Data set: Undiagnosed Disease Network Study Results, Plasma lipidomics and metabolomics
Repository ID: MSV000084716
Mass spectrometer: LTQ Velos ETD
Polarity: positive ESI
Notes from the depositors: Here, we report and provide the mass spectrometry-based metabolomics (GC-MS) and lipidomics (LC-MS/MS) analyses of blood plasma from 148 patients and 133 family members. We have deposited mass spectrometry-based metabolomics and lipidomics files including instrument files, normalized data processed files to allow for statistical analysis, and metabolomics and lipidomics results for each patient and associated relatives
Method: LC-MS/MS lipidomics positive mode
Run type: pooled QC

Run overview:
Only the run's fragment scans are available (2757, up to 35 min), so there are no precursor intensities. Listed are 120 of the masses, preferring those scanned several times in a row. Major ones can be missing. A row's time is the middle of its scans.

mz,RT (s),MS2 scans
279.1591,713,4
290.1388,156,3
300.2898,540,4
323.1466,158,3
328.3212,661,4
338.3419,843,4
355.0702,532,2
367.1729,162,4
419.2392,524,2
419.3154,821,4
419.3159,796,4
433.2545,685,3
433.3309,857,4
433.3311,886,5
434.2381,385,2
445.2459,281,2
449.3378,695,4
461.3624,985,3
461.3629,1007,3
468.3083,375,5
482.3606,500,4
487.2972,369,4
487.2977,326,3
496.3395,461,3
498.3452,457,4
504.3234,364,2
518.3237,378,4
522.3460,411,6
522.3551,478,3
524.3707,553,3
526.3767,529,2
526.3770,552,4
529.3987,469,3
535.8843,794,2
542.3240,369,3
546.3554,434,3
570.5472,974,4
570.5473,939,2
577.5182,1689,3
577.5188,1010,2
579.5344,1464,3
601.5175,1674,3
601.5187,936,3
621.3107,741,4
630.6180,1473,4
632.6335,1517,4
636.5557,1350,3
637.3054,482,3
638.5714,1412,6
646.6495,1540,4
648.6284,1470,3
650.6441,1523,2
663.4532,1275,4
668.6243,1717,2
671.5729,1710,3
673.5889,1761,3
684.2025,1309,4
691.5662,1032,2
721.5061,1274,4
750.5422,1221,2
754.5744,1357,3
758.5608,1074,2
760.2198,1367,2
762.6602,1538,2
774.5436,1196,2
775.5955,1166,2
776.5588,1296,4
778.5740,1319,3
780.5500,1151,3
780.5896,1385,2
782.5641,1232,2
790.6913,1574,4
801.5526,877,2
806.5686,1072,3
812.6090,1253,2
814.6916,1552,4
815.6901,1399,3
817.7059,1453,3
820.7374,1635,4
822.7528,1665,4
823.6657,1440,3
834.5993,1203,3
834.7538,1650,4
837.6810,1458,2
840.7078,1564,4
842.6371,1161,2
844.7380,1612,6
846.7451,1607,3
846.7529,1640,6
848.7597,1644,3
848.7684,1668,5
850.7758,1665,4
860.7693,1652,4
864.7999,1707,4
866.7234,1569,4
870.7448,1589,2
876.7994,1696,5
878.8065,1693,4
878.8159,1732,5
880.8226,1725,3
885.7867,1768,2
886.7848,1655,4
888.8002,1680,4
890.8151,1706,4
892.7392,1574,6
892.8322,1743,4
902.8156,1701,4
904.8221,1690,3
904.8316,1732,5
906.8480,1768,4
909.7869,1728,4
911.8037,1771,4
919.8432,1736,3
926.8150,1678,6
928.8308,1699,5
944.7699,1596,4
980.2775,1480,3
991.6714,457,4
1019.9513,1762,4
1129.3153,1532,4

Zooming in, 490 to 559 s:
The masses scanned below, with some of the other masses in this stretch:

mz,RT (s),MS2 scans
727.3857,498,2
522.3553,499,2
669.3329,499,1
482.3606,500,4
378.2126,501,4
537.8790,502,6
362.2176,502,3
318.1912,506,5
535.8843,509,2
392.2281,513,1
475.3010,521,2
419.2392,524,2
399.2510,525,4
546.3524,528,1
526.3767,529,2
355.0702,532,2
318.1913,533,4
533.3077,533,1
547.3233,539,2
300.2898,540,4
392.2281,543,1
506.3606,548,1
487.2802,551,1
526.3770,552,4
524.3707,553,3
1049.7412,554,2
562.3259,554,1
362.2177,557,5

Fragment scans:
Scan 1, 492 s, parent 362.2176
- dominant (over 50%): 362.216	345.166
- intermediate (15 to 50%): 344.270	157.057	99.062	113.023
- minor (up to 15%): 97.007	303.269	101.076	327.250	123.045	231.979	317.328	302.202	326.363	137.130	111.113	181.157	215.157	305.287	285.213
Ion formula probably C17H32NO7+. A better scan would help confirm this.

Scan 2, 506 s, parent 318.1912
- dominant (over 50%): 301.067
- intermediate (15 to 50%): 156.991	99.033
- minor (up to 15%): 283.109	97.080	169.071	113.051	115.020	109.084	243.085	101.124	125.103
Composition C15H28NO6+; not identified further. A better scan would help confirm this. Much of the strong signal is not assigned to this ion.

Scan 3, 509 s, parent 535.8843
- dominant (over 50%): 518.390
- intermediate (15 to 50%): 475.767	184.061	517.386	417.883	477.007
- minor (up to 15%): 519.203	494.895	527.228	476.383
Reads as inorganic or metal-containing ion. A better scan would help confirm this. Confidence 0.78.

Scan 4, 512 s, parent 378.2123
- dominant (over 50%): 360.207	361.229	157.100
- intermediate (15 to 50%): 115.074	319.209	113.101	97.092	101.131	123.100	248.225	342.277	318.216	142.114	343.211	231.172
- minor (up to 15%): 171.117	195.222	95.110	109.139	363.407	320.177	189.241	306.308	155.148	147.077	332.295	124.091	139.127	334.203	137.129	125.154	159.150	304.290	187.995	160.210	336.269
Ion formula probably C17H32NO8+. A better scan would help confirm this.

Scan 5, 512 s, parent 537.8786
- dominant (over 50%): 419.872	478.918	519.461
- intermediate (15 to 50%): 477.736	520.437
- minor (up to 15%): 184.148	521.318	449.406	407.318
Reads as inorganic or metal-containing ion. A better scan would help confirm this. Confidence 0.78.

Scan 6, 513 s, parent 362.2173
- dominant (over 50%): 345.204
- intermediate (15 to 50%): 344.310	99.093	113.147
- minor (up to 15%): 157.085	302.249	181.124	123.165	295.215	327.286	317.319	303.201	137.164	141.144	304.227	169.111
Composition C17H32NO7+; not identified further. A better scan would help confirm this.

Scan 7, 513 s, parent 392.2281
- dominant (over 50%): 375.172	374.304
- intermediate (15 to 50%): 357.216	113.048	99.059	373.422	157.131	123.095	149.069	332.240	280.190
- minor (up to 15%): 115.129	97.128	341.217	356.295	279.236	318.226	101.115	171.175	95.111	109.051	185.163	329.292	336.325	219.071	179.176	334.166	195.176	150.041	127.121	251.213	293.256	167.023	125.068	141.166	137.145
Ion formula probably C18H34NO8+. A better scan would help confirm this.

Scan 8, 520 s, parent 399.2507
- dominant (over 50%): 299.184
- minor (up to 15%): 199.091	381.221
Composition C18H40O7P+; not identified further. A better scan would help confirm this.

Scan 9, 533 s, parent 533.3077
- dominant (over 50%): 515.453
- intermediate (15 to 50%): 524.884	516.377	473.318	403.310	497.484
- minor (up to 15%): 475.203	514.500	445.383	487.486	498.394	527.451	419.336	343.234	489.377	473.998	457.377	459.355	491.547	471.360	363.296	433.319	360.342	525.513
Ion formula probably C28H46NaO8+. A better scan would help confirm this.

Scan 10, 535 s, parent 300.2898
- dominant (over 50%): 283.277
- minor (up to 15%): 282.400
Composition C18H38NO2+; not identified further. A better scan would help confirm this. Much of the strong signal is not assigned to this ion.

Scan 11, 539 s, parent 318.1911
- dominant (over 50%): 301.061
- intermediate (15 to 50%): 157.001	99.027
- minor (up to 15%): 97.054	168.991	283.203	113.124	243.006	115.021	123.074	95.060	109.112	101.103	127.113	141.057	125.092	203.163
Composition C15H28NO6+; not identified further. A better scan would help confirm this. Much of the strong signal is not assigned to this ion.

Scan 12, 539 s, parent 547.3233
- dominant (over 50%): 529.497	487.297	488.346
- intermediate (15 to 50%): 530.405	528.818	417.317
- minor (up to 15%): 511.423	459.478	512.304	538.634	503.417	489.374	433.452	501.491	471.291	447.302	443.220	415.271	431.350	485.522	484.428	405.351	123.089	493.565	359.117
Ion formula probably C29H48NaO8+.

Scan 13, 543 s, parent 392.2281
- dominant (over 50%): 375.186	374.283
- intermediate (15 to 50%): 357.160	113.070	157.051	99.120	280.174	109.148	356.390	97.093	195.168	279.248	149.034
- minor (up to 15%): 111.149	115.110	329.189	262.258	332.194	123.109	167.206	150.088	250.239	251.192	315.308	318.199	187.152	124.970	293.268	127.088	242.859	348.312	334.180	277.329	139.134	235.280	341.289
Ion formula probably C18H34NO8+. A better scan would help confirm this.

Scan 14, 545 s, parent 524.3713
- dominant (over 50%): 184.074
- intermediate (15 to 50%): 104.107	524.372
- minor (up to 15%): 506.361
Fragments are those of a lysophosphatidylcholine. Mass fits LPC 18:0, C26H54NO7P, as [M+H]+.
Peak assignments:
104.107: C5H14NO+
184.074: C5H15NO4P+
506.361: C26H53NO6P+
524.372: precursor

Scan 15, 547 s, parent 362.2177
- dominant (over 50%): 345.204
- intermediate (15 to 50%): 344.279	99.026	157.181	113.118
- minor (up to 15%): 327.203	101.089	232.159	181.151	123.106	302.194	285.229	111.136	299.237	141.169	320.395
Composition C17H32NO7+; not identified further. A better scan would help confirm this.

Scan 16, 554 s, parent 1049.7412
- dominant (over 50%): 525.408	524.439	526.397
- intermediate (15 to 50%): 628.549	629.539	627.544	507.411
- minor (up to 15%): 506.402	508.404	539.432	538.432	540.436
Composition C52H109N2O14P2+; not identified further. What was isolated is the M+2 isotope of that ion.

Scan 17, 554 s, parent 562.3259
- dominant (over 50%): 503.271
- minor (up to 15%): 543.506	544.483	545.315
Appears at about the same time as scan 14, and together they fit one molecule, C26H54NO7P, as [M+H]+ there and [M+K]+ here. So this ion is probably C26H54KNO7P+.

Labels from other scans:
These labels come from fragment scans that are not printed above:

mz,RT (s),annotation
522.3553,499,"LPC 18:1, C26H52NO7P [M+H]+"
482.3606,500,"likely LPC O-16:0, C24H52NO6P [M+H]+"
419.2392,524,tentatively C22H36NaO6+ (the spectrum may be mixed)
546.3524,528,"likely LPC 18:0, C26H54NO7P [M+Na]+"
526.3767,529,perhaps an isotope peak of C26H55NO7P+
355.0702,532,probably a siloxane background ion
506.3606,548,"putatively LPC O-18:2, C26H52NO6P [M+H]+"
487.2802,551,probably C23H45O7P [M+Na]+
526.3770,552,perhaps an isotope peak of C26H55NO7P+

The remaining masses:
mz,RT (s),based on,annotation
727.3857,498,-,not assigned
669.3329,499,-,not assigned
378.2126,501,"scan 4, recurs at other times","tentatively C17H32NO8+ (perhaps background, or a peak's tail)"
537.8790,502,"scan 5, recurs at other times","probably an inorganic or metal-containing ion (perhaps background, or a peak's tail)"
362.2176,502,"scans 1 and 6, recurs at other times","tentatively C17H32NO7+ (perhaps background, or a peak's tail)"
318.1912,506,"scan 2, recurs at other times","probably C15H28NO6+ (the spectrum may be mixed) (perhaps background, or a peak's tail)"
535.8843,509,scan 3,probably an inorganic or metal-containing ion
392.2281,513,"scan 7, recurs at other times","tentatively C18H34NO8+ (perhaps background, or a peak's tail)"
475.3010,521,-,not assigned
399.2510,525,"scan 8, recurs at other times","probably C18H40O7P+ (perhaps background, or a peak's tail)"
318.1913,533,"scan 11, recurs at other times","probably C15H28NO6+ (the spectrum may be mixed) (perhaps background, or a peak's tail)"
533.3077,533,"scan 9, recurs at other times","tentatively C28H46NaO8+ (perhaps background, or a peak's tail)"
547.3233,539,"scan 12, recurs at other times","tentatively C29H48NaO8+ (perhaps background, or a peak's tail)"
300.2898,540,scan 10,probably C18H38NO2+ (the spectrum may be mixed)
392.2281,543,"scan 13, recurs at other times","tentatively C18H34NO8+ (perhaps background, or a peak's tail)"
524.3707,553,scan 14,"LPC 18:0, C26H54NO7P [M+H]+"
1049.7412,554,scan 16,perhaps an isotope peak of C52H109N2O14P2+
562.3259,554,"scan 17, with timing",probably [M+K]+ of the molecule that gives 524.3707 (LPC 18:0)
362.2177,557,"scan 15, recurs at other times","probably C17H32NO7+ (perhaps background, or a peak's tail)"

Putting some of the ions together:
- At 553 s, 2 masses probably come from one molecule, LPC 18:0 (C26H54NO7P): 524.3707 [M+H]+ and 562.3259 [M+K]+.